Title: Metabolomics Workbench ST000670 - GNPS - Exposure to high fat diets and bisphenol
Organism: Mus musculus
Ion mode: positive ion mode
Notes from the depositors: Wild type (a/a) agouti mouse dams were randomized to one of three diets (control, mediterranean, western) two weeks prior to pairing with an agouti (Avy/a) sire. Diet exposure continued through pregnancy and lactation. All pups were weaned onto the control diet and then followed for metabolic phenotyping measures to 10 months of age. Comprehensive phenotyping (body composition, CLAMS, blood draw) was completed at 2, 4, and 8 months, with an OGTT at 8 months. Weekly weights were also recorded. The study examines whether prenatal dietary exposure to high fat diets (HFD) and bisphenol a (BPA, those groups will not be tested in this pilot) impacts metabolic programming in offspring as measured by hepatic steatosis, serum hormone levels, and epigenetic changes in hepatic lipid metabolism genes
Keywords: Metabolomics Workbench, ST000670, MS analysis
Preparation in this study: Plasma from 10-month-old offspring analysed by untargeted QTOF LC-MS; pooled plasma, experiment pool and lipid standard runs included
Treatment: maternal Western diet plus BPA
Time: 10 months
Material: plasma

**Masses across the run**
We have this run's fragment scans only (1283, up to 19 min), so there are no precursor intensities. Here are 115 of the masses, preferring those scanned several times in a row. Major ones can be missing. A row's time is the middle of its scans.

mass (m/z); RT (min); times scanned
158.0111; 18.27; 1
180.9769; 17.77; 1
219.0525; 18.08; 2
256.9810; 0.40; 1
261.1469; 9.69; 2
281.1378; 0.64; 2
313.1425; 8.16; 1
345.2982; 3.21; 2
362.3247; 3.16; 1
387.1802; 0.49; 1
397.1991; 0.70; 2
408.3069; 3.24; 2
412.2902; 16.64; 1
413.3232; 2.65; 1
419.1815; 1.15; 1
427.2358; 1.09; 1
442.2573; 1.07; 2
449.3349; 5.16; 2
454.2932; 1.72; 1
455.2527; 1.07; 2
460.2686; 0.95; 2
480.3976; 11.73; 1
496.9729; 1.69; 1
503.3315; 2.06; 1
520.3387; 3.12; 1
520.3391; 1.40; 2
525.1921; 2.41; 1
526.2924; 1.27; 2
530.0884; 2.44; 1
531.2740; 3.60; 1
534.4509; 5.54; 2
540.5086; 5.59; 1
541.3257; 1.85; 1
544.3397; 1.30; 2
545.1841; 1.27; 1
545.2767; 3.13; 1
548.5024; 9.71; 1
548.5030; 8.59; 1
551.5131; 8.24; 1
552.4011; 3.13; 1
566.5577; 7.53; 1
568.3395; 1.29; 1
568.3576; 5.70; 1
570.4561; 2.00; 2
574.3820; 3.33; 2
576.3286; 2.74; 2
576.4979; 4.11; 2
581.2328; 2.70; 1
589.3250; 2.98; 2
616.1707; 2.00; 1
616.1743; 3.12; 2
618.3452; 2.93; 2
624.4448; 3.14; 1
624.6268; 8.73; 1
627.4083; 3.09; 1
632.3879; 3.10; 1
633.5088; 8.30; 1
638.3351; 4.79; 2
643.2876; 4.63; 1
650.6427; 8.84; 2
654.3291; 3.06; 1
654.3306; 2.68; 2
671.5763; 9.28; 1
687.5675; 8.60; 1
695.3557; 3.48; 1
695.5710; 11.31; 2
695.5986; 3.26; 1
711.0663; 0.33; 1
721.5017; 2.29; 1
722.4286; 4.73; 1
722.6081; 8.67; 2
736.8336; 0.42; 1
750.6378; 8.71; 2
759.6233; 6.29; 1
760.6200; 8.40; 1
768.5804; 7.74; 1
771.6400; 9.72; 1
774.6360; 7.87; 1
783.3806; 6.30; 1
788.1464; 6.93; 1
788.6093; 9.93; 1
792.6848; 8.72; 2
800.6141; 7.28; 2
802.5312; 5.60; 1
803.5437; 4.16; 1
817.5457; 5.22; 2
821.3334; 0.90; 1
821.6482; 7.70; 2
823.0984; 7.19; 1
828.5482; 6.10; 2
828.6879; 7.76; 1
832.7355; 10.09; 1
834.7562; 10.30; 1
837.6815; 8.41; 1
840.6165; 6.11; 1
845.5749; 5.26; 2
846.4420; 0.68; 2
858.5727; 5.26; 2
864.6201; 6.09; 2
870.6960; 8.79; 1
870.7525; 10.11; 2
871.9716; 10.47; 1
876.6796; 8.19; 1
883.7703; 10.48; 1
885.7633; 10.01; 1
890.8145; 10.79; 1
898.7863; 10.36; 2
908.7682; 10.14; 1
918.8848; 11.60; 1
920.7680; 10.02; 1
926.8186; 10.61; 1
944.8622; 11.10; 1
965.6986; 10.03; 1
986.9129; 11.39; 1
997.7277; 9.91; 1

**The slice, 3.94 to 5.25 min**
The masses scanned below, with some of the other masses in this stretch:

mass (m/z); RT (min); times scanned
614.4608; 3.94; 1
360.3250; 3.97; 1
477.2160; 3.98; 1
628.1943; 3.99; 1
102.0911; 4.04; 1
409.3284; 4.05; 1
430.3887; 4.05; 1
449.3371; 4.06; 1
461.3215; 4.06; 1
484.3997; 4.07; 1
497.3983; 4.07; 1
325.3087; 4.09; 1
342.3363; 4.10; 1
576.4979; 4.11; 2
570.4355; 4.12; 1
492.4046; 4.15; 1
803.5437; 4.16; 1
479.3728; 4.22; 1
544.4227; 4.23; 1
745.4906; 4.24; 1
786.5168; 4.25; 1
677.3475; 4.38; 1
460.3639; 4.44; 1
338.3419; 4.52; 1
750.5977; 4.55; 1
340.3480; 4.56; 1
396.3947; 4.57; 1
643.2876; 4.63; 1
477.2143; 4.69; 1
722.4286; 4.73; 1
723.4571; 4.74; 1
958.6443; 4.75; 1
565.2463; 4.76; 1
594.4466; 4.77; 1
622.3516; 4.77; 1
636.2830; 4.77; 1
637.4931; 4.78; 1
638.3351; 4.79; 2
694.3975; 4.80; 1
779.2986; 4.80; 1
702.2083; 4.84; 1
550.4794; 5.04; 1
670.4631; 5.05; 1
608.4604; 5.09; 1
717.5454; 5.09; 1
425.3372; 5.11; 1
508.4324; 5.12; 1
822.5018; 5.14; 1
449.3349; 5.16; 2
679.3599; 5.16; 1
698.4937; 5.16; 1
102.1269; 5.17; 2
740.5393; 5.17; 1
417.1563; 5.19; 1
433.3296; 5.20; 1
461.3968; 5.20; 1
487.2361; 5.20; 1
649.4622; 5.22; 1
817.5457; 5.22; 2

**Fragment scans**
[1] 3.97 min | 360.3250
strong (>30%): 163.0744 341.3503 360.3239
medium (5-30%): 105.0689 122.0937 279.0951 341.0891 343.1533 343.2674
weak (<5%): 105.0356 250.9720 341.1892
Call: The ion is C24H42NO+. A better scan would help confirm this. Some main peaks are unassigned, so the spectrum may be mixed.

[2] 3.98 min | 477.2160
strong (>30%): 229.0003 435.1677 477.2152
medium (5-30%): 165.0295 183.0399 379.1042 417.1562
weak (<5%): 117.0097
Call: Best ion formula, uncertain: C22H39O7P2+. Class: Benzene and substituted derivatives.
Peak formulas, by exact mass:
  165.0295 = C5H10O4P+
  229.0003 = C5H11O6P2+
  379.1042 = C15H25O7P2+ loss of C7H14
  417.1562 = C19H31O6P2+ loss of C3H8O
  435.1677 = C19H33O7P2+ loss of C3H6
  477.2152 = precursor

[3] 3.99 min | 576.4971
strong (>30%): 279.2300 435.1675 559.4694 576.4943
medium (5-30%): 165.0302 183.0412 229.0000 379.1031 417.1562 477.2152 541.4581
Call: Likely formula C36H62O4 ([M+NH4]+, ion C36H66NO4+).
Peak formulas, by exact mass:
  279.2300 = C18H31O2+
  541.4581 = C36H61O3+ loss of H2O + NH3
  559.4694 = C36H63O4+ loss of NH3
  576.4943 = precursor

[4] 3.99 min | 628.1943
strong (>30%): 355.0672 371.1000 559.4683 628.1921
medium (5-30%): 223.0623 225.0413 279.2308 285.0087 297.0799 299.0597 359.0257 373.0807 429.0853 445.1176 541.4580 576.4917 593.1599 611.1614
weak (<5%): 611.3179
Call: Likely siloxane background ion. A better scan would help confirm this.

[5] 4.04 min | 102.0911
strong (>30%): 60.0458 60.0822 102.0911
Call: Best ion formula, uncertain: C5H12NO+.

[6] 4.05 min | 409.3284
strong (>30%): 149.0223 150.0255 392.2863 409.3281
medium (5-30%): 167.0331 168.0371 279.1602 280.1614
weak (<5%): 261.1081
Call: The ion is C23H46NaO4+. This ion alone may not settle the call.

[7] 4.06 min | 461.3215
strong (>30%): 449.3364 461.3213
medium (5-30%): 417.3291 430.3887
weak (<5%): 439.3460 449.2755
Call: The ion is C26H46NaO5+. This ion alone may not settle the call.

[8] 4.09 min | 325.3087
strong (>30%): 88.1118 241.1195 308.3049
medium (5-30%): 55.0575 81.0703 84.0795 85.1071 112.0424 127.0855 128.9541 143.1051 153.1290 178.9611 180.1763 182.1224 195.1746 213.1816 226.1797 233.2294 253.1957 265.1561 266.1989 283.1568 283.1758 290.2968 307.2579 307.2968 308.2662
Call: Precursor loses H2O to 307.2968. Low-mass fragments fit 88.1118 C5H14N+, 84.0795 C5H10N+, 81.0703 C6H9+. No confident formula. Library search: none.

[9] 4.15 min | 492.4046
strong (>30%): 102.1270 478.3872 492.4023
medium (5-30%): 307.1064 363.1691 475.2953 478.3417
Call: Best ion formula, uncertain: C30H54NO4+.
Peak formulas, by exact mass:
  102.1270 = C6H16N+
  478.3872 = C29H52NO4+ loss of CH2
  492.4023 = precursor

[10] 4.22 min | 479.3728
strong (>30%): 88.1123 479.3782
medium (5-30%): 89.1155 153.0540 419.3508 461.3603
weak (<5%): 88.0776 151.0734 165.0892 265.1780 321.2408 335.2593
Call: Precursor loses H2O to 461.3603, C2H4O2 to 419.3508. Low-mass fragments fit 88.1123 C5H14N+. No confident formula. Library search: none.

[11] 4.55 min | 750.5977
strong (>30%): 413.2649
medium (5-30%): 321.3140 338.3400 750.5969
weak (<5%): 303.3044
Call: Candidate ion formulas, none certain: C41H85NO8P+ 0.43. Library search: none.

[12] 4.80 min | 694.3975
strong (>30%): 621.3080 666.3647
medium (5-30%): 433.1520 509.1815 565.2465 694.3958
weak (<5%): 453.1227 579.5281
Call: Precursor loses C2H4 to 666.3647. Candidate ion formulas, none certain: C37H60NO9S+ 0.15. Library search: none.

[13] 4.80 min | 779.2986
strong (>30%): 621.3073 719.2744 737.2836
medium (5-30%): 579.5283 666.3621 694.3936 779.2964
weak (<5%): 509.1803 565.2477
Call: Precursor loses C2H2O to 737.2836, C2H4O2 to 719.2744. No confident formula. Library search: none.

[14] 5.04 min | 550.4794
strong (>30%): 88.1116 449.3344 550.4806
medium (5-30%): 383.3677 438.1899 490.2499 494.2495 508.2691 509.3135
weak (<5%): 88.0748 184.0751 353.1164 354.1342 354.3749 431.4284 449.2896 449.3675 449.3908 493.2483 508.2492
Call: Low-mass fragments fit 88.1116 C5H14N+, 88.0748 C4H10NO+. No confident formula. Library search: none.

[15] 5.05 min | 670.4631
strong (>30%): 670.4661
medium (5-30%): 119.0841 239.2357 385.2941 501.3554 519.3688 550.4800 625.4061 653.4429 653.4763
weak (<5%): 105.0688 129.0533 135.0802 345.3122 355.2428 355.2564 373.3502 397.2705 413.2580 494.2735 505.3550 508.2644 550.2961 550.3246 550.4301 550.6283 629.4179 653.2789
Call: Precursor loses C2H7N to 625.4061. Candidate ion formulas, none certain: C40H64NO7+ 0.08. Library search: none.

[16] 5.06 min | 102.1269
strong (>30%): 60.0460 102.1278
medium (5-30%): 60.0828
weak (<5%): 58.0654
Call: Best ion formula, uncertain: C6H16N+.

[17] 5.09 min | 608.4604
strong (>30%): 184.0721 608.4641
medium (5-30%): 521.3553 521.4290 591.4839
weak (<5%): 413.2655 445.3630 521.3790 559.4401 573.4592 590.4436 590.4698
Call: Tentatively the lipid PC O-24:0 (C32H66NO7P, [M+H]+).
Peak formulas, by exact mass:
  184.0721 = C5H15NO4P+
  413.2655 = C19H42O7P+
  445.3630 = C29H49O3+
  521.3553 = C27H54O7P+ loss of C5H13N
  521.4290 = C29H62O5P+ loss of C3H5NO2
  608.4641 = precursor

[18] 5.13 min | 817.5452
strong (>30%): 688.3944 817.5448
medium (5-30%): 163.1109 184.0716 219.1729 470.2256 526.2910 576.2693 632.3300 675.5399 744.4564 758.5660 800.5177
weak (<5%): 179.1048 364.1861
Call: Best ion formula, uncertain: C48H73N4O7+. A better scan would help confirm this.
Peak formulas, by exact mass:
  163.1109 = C11H15O+
  184.0716 = C7H10N3O3+
  219.1729 = C15H23O+
  364.1861 = C18H26N3O5+
  470.2256 = C25H32N3O6+
  576.2693 = C32H38N3O7+
  632.3300 = C36H46N3O7+
  688.3944 = C40H54N3O7+
  744.4564 = C44H62N3O7+ loss of C4H11N
  800.5177 = C48H70N3O7+ loss of NH3
  817.5448 = precursor

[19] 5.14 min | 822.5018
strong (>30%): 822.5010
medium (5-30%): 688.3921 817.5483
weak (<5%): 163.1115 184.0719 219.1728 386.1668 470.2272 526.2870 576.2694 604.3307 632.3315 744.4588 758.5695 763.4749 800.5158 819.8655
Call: Best ion formula, uncertain: C48H69N3NaO7+. This ion alone may not settle the call.
Peak formulas, by exact mass:
  163.1115 = C11H15O+
  219.1728 = C15H23O+
  604.3307 = C33H47N3NaO6+
  822.5010 = precursor

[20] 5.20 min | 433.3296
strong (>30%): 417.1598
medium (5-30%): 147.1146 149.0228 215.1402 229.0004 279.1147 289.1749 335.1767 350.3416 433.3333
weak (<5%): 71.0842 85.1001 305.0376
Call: Best ion formula, uncertain: C27H45O4+. A better scan would help confirm this. Some main peaks are unassigned, so the spectrum may be mixed.

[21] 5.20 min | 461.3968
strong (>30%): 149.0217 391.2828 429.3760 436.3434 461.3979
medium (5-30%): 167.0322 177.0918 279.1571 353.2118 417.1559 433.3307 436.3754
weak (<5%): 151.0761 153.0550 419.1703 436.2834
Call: Best ion formula, uncertain: C30H53O3+. A better scan would help confirm this. Some main peaks are unassigned, so the spectrum may be mixed.

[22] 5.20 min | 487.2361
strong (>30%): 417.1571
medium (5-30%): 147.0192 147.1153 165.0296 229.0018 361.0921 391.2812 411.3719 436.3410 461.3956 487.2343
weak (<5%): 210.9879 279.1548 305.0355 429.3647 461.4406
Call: Best ion formula, uncertain: C24H41O6P2+.
Peak formulas, by exact mass:
  147.0192 = C5H8O3P+
  147.1153 = C11H15+
  229.0018 = C5H11O6P2+
  417.1571 = C19H31O6P2+ loss of C5H10
  487.2343 = precursor
Possible structures for C24H40O6P2 [M+H]+ (probability):
  18% CC(C)(C)COP1OCC2(CO1)COP(Oc1ccc(C(C)(C)C)cc1C(C)(C)C)OC2 (in silico)
  82% something else

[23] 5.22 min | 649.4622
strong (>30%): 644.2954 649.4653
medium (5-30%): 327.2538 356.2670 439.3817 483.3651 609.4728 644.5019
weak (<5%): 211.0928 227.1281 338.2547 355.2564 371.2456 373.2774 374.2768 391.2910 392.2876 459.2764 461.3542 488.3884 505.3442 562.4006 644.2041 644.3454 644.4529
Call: Best ion formula, uncertain: C36H66NaO8+. This ion alone may not settle the call.

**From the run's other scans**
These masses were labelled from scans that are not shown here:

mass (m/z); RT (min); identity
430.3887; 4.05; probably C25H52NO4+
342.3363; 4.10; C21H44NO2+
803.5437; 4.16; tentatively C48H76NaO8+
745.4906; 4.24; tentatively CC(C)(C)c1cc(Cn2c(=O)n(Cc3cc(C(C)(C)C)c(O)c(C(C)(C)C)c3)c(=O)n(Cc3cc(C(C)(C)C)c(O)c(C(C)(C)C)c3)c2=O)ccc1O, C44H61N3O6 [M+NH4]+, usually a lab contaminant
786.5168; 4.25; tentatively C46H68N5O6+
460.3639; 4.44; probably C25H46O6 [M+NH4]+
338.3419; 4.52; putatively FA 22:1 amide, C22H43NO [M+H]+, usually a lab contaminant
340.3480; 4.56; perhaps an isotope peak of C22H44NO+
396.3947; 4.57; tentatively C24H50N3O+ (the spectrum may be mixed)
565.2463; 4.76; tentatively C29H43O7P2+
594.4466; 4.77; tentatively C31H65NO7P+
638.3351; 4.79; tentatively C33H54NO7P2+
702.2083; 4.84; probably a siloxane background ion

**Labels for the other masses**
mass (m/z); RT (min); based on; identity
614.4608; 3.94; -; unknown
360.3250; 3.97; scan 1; probably C24H42NO+ (the spectrum may be mixed)
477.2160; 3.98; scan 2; tentatively C22H39O7P2+
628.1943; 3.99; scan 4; probably a siloxane background ion
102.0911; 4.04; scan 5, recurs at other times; tentatively C5H12NO+ (perhaps background, or a peak's tail)
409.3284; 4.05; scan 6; probably C23H46NaO4+
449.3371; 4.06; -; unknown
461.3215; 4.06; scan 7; probably C26H46NaO5+
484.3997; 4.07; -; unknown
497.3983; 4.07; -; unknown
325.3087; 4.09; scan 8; unknown
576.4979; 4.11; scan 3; probably C36H62O4 [M+NH4]+
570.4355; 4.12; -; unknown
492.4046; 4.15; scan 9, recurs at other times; tentatively C30H54NO4+ (perhaps background, or a peak's tail)
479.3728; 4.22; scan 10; unknown
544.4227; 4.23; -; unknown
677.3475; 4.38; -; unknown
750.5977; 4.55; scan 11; unknown
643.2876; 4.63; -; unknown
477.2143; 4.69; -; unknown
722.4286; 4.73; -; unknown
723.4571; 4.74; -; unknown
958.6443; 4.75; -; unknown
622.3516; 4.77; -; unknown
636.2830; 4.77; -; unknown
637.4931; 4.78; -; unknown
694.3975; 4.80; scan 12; unknown
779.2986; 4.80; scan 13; unknown
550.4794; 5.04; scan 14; unknown
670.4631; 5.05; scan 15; unknown
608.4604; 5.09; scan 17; tentatively PC O-24:0, C32H66NO7P [M+H]+
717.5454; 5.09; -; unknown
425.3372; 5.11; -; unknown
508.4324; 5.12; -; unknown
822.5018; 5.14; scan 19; tentatively C48H69N3NaO7+
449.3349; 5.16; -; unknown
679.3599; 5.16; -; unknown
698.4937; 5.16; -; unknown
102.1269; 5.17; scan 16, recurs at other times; tentatively C6H16N+ (perhaps background, or a peak's tail)
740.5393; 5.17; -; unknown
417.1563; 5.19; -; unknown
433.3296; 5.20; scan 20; tentatively C27H45O4+ (the spectrum may be mixed)
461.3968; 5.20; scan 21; tentatively C30H53O3+ (the spectrum may be mixed)
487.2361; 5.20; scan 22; tentatively C24H41O6P2+
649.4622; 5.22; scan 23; tentatively C36H66NaO8+
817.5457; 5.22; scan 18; tentatively C48H73N4O7+